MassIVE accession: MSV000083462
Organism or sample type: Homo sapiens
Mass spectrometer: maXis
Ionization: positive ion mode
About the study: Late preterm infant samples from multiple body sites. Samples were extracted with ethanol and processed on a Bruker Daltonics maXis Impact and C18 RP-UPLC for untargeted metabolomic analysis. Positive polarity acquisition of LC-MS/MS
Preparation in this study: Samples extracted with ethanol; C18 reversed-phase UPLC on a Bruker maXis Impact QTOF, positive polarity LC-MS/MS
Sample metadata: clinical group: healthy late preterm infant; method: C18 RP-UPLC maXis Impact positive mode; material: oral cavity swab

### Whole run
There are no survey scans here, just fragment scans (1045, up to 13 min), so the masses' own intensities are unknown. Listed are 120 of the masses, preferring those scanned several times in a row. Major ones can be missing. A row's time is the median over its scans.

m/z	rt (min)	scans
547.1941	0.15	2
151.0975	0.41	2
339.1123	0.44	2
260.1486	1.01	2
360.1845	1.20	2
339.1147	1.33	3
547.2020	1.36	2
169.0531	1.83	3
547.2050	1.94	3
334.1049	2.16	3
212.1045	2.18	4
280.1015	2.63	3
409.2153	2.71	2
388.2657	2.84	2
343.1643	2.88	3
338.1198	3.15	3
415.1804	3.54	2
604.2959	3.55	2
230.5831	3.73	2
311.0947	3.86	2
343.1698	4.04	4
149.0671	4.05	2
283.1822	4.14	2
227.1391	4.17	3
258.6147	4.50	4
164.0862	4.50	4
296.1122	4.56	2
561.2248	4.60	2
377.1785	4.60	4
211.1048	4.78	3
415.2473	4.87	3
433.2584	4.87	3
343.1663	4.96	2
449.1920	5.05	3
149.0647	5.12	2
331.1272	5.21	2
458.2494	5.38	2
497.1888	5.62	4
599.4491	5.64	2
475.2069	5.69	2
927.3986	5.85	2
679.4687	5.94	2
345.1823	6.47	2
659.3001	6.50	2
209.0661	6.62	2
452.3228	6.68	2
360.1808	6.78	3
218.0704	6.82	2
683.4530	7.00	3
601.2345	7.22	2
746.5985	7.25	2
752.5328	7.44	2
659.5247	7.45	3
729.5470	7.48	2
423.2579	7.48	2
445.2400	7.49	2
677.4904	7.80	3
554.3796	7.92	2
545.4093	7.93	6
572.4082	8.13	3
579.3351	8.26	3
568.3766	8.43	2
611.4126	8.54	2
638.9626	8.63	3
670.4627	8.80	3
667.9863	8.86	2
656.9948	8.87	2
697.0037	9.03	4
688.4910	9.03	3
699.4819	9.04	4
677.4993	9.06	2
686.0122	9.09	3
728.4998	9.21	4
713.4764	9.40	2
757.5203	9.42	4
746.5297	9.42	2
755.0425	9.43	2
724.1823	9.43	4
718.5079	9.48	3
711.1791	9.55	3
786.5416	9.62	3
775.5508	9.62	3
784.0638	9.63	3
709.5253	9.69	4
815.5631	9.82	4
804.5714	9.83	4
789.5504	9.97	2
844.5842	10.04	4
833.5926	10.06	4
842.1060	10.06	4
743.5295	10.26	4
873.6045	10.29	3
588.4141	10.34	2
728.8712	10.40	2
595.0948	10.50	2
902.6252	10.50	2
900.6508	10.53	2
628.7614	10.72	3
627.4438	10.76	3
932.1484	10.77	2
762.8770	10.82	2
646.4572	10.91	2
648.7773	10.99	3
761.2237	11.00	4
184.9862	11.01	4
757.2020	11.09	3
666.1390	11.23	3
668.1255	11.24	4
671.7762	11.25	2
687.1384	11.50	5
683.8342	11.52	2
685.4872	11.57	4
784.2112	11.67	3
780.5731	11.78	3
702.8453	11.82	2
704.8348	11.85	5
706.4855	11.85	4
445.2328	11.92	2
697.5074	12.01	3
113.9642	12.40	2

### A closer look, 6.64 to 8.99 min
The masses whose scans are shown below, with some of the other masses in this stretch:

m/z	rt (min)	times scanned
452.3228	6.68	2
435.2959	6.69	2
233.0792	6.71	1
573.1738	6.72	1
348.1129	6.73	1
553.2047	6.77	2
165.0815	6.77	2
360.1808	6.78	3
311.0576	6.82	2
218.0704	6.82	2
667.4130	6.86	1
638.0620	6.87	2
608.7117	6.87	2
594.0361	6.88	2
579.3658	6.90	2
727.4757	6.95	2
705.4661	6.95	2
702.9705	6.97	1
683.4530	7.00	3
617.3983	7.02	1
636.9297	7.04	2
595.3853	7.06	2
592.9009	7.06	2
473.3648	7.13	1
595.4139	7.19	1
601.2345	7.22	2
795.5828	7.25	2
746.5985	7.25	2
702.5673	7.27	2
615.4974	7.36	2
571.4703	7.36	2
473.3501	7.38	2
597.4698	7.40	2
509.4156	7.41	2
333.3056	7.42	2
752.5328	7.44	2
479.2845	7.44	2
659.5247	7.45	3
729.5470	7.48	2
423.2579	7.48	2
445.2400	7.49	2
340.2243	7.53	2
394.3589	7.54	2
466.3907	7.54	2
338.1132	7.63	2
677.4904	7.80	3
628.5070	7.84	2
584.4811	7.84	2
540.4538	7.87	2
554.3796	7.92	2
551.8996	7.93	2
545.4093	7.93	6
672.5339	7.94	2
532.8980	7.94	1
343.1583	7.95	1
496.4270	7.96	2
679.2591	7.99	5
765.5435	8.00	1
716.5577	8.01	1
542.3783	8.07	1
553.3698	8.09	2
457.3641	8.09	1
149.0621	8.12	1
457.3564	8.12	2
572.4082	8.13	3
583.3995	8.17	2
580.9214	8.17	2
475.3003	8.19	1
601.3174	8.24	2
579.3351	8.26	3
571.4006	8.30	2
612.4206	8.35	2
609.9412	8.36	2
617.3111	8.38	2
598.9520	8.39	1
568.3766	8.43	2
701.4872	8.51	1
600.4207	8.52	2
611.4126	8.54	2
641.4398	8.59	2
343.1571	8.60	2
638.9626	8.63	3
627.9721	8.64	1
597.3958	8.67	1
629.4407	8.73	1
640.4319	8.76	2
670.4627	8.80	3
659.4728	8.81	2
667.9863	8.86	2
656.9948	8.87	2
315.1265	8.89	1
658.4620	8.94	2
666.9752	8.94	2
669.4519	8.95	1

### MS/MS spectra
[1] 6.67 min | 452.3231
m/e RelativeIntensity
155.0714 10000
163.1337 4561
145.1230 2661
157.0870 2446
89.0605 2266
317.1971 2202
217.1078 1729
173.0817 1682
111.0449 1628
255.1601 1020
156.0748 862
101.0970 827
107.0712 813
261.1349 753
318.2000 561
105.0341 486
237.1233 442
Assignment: [M+NH4]+ of C22H42O8; best candidate, uncertain: Bis[2-(2-butoxyethoxy)ethyl] hexandioate, CCCCOCCOCCOC(=O)CCCCC(=O)OCCOCCOCCCC.
Peak formulas, by exact mass:
  217.1078: C10H17O5+
  173.0817: C8H13O4+
  163.1337: C8H19O3+
  157.0870: C8H13O3+
  155.0714: C8H11O3+
  145.1230: C8H17O2+
  111.0449: C6H7O2+
  107.0712: C4H11O3+
  105.0341: C7H5O+
  101.0970: C6H13O+
  89.0605: C4H9O2+
Possible structures for C22H42O8 [M+NH4]+ (probability):
  Bis[2-(2-butoxyethoxy)ethyl] hexandioate, CCCCOCCOCCOC(=O)CCCCC(=O)OCCOCCOCCCC: 67%
  bis[2-[2-(2-methylpropoxy)ethoxy]ethyl] hexanedioate, CC(C)COCCOCCOC(=O)CCCCC(=O)OCCOCCOCC(C)C: 5%
  something else: 28%

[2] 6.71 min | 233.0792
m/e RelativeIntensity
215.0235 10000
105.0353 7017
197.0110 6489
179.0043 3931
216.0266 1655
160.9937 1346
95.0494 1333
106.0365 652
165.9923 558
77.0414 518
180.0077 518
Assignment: The ion is C11H14NaO4+. This ion alone may not settle the call. Some main peaks are unassigned, so the spectrum may be mixed.

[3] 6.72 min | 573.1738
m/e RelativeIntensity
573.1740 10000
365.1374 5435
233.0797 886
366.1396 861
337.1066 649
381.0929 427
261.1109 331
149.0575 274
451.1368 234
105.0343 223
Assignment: Ion C30H30NaO10+, likely [M+Na]+ of C30H30O10; structure open.
Peak formulas, by exact mass:
  573.1740: precursor
  381.0929: C19H18NaO7+
  149.0575: C7H10NaO2+
  105.0343: C7H5O+
Possible structures for C30H30O10 [M+Na]+ (probability):
  O=C(OCCOCCOC(=O)c1ccccc1C(=O)OCCOCCOC(=O)c1ccccc1)c1ccccc1 (in silico): 21%
  something else: 79%

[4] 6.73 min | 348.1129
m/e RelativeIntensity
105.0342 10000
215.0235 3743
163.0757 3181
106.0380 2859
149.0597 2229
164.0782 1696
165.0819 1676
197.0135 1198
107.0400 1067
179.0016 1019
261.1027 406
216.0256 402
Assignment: No confident match or formula.

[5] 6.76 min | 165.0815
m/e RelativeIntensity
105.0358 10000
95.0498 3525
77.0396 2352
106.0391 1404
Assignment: Ion formula probably C10H11O2+. What was isolated is the M+2 isotope of that ion.

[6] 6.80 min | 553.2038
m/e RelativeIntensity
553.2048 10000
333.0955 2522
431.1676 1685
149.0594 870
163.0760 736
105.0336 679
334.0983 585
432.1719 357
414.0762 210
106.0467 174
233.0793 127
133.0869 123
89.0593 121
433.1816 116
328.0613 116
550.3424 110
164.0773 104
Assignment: Ion C28H34NaO10+, likely [M+Na]+ of C28H34O10; structure open.
Peak formulas, by exact mass:
  553.2048: precursor
  163.0760: C10H11O2+
  133.0869: C6H13O3+
  105.0336: C7H5O+
  89.0593: C4H9O2+
Possible structures for C28H34O10 [M+Na]+ (probability):
  bis[2-(2-benzoyloxyethoxy)ethyl] hexanedioate, O=C(CCCCC(=O)OCCOCCOC(=O)c1ccccc1)OCCOCCOC(=O)c1ccccc1: 7%
  O=C(CCC(=O)OCCOCCOC(=O)c1ccccc1)OCCCOCCCOC(=O)c1ccccc1 (in silico): 4%
  something else: 89%

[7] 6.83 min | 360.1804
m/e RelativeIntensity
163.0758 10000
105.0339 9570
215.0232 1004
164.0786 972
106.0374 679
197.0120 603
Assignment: [M+NH4]+ of C20H22O5; best candidate, uncertain: Di(propylene glycol) dibenzoate, CC(COCC(C)OC(=O)c1ccccc1)OC(=O)c1ccccc1. Class: Benzene and substituted derivatives.
Peak formulas, by exact mass:
  163.0758: C10H11O2+
  105.0339: C7H5O+
Possible structures for C20H22O5 [M+NH4]+ (probability):
  Di(propylene glycol) dibenzoate, CC(COCC(C)OC(=O)c1ccccc1)OC(=O)c1ccccc1: 62%
  2-(2-benzoyloxypropoxy)propyl benzoate, CC(COC(=O)c1ccccc1)OCC(C)OC(=O)c1ccccc1: 14%
  2-(1-benzoyloxypropan-2-yloxy)propyl benzoate, CC(COC(=O)c1ccccc1)OC(C)COC(=O)c1ccccc1: 6%
  3-(3-benzoyloxypropoxy)propyl benzoate, O=C(OCCCOCCCOC(=O)c1ccccc1)c1ccccc1: 4%
  something else: 14%

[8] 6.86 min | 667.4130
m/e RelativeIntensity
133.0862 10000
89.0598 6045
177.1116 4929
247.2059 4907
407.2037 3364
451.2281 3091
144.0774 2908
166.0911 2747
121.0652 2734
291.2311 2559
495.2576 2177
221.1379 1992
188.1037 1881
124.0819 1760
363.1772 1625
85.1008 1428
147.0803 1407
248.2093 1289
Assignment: Fragments with one fitting formula: 89.0598 C4H9O2+, 85.1008 C6H13+. Commonly read as 89.0598 (polyethylene glycol unit), though other structures fit.

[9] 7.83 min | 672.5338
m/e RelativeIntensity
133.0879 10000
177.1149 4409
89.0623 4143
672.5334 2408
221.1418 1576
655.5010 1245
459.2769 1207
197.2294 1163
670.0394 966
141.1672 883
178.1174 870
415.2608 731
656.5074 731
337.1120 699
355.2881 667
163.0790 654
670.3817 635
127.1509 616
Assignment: Ion formula probably C34H74NO11+. A better scan would help confirm this.
Peak formulas, by exact mass:
  672.5334: precursor
  655.5010: C34H71O11+ (loss of NH3)
  459.2769: C20H43O11+
  133.0879: C6H13O3+

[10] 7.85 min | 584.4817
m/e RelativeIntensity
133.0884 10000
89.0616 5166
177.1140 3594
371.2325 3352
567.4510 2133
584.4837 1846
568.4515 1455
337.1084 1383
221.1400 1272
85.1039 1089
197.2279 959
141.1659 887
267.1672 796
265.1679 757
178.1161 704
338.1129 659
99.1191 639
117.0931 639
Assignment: Losses from the precursor: NH3 to 567.4510. Fragments with one fitting formula: 141.1659 C10H21+, 117.0931 C6H13O2+, 89.0616 C4H9O2+. Commonly read as 89.0616 (polyethylene glycol unit), though other structures fit.

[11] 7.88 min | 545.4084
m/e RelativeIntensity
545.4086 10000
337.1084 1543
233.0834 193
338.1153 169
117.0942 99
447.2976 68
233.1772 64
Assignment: Ion formula probably C28H58NaO8+. This ion alone may not settle the call.

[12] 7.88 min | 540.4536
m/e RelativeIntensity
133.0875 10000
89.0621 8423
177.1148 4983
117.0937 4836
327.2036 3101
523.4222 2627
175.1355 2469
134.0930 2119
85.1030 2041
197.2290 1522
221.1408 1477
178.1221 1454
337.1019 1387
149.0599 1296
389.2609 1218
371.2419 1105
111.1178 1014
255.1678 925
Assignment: Ion formula probably C28H62NO8+. A better scan would help confirm this.
Peak formulas, by exact mass:
  523.4222: C28H59O8+ (loss of NH3)
  327.2036: C14H31O8+
  197.2290: C14H29+
  178.1221: C11H16NO+
  149.0599: C9H9O2+
  111.1178: C8H15+
  85.1030: C6H13+

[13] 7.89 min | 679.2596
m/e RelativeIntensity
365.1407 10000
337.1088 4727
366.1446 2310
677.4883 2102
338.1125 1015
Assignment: Tentative formulas, best first: C33H43O15+ 0.34.

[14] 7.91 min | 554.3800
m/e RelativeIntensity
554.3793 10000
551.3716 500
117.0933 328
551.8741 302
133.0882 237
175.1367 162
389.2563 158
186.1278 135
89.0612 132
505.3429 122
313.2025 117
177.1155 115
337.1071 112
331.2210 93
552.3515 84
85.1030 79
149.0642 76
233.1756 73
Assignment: Fragments with one fitting formula: 89.0612 C4H9O2+, 85.1030 C6H13+. Commonly read as 89.0612 (polyethylene glycol unit), though other structures fit.

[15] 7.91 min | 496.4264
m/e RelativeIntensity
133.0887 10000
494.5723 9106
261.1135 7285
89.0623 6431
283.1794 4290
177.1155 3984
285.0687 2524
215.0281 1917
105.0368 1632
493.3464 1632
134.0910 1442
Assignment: Ion formula probably C26H58NO7+. A better scan would help confirm this. Some main peaks are unassigned, so the spectrum may be mixed.

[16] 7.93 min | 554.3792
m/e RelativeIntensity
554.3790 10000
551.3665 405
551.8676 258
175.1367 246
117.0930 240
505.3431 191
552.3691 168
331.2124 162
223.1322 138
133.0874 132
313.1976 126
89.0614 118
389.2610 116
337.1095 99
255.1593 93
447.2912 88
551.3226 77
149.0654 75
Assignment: Fragments with one fitting formula: 117.0930 C6H13O2+, 89.0614 C4H9O2+. Commonly read as 89.0614 (polyethylene glycol unit), though other structures fit.

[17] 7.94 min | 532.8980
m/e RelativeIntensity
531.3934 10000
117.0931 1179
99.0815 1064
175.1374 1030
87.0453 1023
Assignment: Fragments with one fitting formula: 117.0931 C6H13O2+, 87.0453 C4H7O2+.

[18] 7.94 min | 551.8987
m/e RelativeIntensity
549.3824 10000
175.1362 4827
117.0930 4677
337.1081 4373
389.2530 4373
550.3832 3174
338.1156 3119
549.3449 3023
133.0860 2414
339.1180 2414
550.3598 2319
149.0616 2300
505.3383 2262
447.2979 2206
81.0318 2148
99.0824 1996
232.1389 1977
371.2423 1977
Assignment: Fragments with one fitting formula: 117.0930 C6H13O2+, 99.0824 C6H11O+.

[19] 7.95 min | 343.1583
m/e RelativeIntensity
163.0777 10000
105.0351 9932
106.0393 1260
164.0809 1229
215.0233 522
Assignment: Ion formula probably C20H23O5+. A better scan would help confirm this. Some main peaks are unassigned, so the spectrum may be mixed.

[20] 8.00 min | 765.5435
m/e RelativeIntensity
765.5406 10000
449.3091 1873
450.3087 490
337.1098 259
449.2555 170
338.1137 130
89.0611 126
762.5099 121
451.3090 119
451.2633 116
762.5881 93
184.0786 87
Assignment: Ion formula probably C42H79NaO8P+. This ion alone may not settle the call.

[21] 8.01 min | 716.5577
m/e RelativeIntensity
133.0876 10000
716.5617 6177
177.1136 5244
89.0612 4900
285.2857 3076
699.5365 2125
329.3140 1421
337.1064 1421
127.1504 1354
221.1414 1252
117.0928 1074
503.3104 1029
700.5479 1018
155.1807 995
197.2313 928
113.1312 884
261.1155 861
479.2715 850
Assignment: Ion formula probably C36H78NO12+. A better scan would help confirm this.
Peak formulas, by exact mass:
  716.5617: precursor
  503.3104: C22H47O12+
  177.1136: C8H17O4+
  155.1807: C11H23+
  133.0876: C6H13O3+
  117.0928: C6H13O2+
  113.1312: C8H17+
  89.0612: C4H9O2+
Possible structures for C36H74O12 [M+NH4]+ (probability):
  CCCCCCCCCCCCCCOCCOCCOCCOCCOCCOCCOCCOCCOCCOCCOCCO: 18%
  something else: 82%

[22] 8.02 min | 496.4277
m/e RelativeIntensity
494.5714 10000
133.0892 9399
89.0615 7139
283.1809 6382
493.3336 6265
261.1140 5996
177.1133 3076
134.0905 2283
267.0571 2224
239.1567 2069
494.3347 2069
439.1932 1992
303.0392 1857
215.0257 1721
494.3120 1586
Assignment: Ion formula probably C26H58NO7+. A better scan would help confirm this. Some main peaks are unassigned, so the spectrum may be mixed.

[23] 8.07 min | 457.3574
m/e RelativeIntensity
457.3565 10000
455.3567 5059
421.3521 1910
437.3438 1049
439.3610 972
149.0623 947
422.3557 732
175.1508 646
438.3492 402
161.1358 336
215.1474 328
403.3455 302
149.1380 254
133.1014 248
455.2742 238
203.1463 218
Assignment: Ion formula probably C30H47O3+. What was isolated is the M+2 isotope of that ion.

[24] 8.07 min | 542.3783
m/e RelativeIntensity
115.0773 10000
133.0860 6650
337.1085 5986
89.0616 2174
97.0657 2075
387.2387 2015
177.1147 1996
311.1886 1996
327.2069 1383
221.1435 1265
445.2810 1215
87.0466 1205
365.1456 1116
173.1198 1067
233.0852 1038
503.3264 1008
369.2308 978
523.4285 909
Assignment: Fragments with one fitting formula: 115.0773 C6H11O2+, 89.0616 C4H9O2+. Commonly read as 89.0616 (polyethylene glycol unit), though other structures fit.

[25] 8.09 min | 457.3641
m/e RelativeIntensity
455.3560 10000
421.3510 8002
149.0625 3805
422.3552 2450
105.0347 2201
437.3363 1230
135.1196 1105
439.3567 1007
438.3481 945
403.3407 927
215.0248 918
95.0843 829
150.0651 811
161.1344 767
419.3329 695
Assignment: Ion formula probably C30H47O3+. What was isolated is the M+2 isotope of that ion.

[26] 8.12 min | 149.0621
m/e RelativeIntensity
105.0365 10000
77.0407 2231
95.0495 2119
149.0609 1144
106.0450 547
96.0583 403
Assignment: Tentative formulas, best first: C6H13O2S+ 0.32.

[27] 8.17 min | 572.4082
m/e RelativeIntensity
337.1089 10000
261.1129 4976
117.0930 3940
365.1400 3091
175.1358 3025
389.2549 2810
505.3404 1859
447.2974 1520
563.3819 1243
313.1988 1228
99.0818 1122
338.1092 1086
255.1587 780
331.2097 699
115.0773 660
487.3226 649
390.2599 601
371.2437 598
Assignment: Fragments with one fitting formula: 117.0930 C6H13O2+, 115.0773 C6H11O2+.

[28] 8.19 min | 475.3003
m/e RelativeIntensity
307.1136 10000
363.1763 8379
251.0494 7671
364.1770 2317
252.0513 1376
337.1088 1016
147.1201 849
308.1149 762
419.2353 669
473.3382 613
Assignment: Ion C28H44O4P+, likely [M+H]+ of C28H43O4P; structure open.

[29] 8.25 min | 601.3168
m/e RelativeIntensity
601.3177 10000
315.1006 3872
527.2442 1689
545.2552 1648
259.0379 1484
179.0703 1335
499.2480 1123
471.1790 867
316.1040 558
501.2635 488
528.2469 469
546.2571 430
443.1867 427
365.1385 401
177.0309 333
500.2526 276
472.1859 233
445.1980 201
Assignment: Ion C28H51NaO10P+, likely [M+Na]+ of C28H51O10P; structure open. A better scan would help confirm this.
Peak formulas, by exact mass:
  601.3177: precursor
  545.2552: C24H43NaO10P+ (loss of C4H8)
  527.2442: C24H41NaO9P+ (loss of C4H10O)
  471.1790: C20H33NaO9P+

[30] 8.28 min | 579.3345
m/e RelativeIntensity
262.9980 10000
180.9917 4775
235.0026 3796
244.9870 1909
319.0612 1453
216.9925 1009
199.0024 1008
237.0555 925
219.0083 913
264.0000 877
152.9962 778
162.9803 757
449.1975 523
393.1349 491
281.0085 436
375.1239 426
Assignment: Elutes with scan 29, and the two masses fit one molecule, C28H51O10P, as [M+Na]+ there and [M+H]+ here. The ion is then C28H52O10P+.

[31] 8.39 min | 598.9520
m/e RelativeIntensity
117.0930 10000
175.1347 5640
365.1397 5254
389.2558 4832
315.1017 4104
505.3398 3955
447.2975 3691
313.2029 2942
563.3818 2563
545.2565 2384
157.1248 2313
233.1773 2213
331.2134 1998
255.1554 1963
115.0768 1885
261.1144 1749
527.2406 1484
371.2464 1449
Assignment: Fragments with one fitting formula: 117.0930 C6H13O2+.

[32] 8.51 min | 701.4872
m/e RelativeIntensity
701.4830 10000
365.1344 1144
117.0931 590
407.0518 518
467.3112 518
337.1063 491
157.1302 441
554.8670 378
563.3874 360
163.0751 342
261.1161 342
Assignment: Ion formula probably C36H70NaO11+. A better scan would help confirm this.

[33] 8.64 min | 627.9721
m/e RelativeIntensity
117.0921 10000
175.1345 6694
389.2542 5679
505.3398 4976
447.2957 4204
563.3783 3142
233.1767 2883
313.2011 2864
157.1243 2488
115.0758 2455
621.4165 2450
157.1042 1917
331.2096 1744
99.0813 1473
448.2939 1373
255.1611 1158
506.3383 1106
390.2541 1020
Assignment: Fragments with one fitting formula: 157.1243 C9H17O2+.

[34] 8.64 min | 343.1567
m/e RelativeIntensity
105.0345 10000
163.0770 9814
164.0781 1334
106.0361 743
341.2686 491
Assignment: [M+H]+ of C20H22O5; best candidate, uncertain: Di(propylene glycol) dibenzoate, CC(COCC(C)OC(=O)c1ccccc1)OC(=O)c1ccccc1. Class: Benzene and substituted derivatives.
Peak formulas, by exact mass:
  163.0770: C10H11O2+
  105.0345: C7H5O+
Possible structures for C20H22O5 [M+H]+ (probability):
  Di(propylene glycol) dibenzoate, CC(COCC(C)OC(=O)c1ccccc1)OC(=O)c1ccccc1: 61%
  2-(2-benzoyloxypropoxy)propyl benzoate, CC(COC(=O)c1ccccc1)OCC(C)OC(=O)c1ccccc1: 11%
  3-(3-benzoyloxypropoxy)propyl benzoate, O=C(OCCCOCCCOC(=O)c1ccccc1)c1ccccc1: 10%
  2-(1-benzoyloxypropan-2-yloxy)propyl benzoate, CC(COC(=O)c1ccccc1)OC(C)COC(=O)c1ccccc1: 9%
  something else: 9%

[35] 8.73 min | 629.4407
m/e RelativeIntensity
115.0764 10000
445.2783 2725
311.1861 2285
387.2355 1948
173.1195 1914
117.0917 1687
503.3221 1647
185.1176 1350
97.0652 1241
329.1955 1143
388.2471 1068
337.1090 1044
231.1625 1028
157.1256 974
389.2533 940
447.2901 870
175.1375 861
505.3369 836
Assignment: Ion formula probably C36H62NaO7+. A better scan would help confirm this.
Peak formulas, by exact mass:
  185.1176: C10H17O3+
  173.1195: C9H17O3+
  117.0917: C6H13O2+
  115.0764: C6H11O2+
  97.0652: C6H9O+

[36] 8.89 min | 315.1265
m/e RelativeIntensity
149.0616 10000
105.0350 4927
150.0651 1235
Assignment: Likely Diethylene glycol dibenzoate, O=C(OCCOCCOC(=O)c1ccccc1)c1ccccc1 or a close isomer (C18H18O5, [M+H]+).
Peak formulas, by exact mass:
  149.0616: C9H9O2+
  105.0350: C7H5O+
Possible structures for C18H18O5 [M+H]+ (probability):
  Diethylene glycol dibenzoate, O=C(OCCOCCOC(=O)c1ccccc1)c1ccccc1: 45%
  something else: 55%

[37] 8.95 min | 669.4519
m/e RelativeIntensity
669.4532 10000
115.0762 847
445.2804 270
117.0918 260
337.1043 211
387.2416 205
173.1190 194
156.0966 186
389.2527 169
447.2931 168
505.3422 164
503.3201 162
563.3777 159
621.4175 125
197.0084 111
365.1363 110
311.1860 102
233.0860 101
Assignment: Ion formula probably C35H67NaO8P+. This ion alone may not settle the call.
Peak formulas, by exact mass:
  669.4532: precursor
  563.3777: C29H56O8P+
  505.3422: C28H51NaO4P+
  503.3201: C26H48O7P+
  173.1190: C9H17O3+
  117.0918: C6H13O2+
  115.0762: C6H11O2+

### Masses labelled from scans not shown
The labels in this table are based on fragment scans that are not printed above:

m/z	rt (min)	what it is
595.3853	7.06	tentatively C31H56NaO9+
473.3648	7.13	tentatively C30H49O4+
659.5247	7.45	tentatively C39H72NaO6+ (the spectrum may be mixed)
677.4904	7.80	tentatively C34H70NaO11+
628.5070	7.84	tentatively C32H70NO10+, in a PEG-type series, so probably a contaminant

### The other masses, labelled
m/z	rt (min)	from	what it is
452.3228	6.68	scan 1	tentatively Bis[2-(2-butoxyethoxy)ethyl] hexandioate, C22H42O8 [M+NH4]+, usually a lab contaminant
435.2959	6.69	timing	probably [M+H]+ of the molecule that gives 452.3228 (tentatively Bis[2-(2-butoxyethoxy)ethyl] hexandioate), usually a lab contaminant
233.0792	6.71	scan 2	probably C11H14NaO4+ (the spectrum may be mixed)
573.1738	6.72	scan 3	probably C30H30O10 [M+Na]+
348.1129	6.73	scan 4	unlabelled
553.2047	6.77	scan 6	probably C28H34O10 [M+Na]+
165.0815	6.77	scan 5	perhaps an isotope peak of C10H11O2+
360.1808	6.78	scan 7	tentatively Di(propylene glycol) dibenzoate, C20H22O5 [M+NH4]+, usually a lab contaminant
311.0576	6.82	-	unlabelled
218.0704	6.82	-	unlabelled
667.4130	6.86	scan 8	unlabelled
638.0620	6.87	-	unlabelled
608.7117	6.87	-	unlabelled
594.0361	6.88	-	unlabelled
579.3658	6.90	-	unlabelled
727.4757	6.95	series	probably an ethoxylated polymer, one of a series 44.026 Da apart in neutral mass
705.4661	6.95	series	probably an ethoxylated polymer, one of a series 44.026 Da apart in neutral mass
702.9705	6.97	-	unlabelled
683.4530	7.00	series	probably an ethoxylated polymer, one of a series 44.026 Da apart in neutral mass
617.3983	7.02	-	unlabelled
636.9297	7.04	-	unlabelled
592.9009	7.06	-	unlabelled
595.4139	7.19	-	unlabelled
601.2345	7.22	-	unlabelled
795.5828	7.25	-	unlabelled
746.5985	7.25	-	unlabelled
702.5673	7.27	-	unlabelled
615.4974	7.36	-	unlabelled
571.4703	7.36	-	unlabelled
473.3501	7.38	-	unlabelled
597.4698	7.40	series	probably an ethoxylated polymer, one of a series 44.026 Da apart in neutral mass
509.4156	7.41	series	probably an ethoxylated polymer, one of a series 44.026 Da apart in neutral mass
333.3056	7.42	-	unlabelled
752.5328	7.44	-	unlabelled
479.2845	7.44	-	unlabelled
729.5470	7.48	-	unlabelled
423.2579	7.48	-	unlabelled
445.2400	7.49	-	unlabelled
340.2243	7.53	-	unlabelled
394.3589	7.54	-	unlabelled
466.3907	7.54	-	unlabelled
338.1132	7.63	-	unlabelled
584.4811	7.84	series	probably an ethoxylated polymer, one of a series 44.026 Da apart in neutral mass
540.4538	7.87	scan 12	tentatively C28H62NO8+, in a PEG-type series, so probably a contaminant
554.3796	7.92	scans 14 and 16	unlabelled
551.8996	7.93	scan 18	unlabelled
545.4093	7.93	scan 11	tentatively C28H58NaO8+
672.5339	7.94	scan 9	tentatively C34H74NO11+, in a PEG-type series, so probably a contaminant
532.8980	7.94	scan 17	unlabelled
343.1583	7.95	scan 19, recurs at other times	tentatively C20H23O5+ (the spectrum may be mixed) (perhaps background, or a peak's tail)
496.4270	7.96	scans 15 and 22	tentatively C26H58NO7+ (the spectrum may be mixed), in a PEG-type series, so probably a contaminant
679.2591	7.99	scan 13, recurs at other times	unlabelled (perhaps background, or a peak's tail)
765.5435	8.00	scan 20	tentatively C42H79NaO8P+
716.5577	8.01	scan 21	tentatively C36H78NO12+, in a PEG-type series, so probably a contaminant
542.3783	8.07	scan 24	unlabelled
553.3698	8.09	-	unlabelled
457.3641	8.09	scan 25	perhaps an isotope peak of C30H47O3+
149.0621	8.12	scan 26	unlabelled
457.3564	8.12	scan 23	perhaps an isotope peak of C30H47O3+
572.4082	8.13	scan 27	unlabelled
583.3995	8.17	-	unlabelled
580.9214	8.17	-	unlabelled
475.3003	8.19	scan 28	probably C28H43O4P [M+H]+
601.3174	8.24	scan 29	probably C28H51O10P [M+Na]+
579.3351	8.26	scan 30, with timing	probably [M+H]+ of the molecule that gives 601.3174 (C28H51O10P)
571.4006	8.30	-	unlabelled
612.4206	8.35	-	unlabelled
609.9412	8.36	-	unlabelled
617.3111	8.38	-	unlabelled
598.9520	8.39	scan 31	unlabelled
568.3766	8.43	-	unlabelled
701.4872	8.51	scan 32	tentatively C36H70NaO11+
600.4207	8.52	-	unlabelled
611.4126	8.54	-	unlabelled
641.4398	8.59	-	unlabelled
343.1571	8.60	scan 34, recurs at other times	tentatively Di(propylene glycol) dibenzoate, C20H22O5 [M+H]+, usually a lab contaminant (perhaps background, or a peak's tail)
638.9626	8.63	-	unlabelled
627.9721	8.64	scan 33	unlabelled
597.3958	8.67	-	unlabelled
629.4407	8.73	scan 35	tentatively C36H62NaO7+
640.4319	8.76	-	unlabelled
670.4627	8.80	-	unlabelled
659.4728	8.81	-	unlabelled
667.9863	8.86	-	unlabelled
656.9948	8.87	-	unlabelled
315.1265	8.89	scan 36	likely Diethylene glycol dibenzoate or an isomer, C18H18O5 [M+H]+, usually a lab contaminant
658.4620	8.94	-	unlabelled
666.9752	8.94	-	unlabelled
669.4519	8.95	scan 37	tentatively C35H67NaO8P+

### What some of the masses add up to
- At 6.68 min, 2 masses probably come from one molecule, tentatively Bis[2-(2-butoxyethoxy)ethyl] hexandioate (C22H42O8), usually a lab contaminant: 452.3228 [M+NH4]+ and 435.2959 [M+H]+.
- At 8.24 min, 2 masses probably come from one molecule, C28H51O10P: 601.3174 [M+Na]+ and 579.3351 [M+H]+.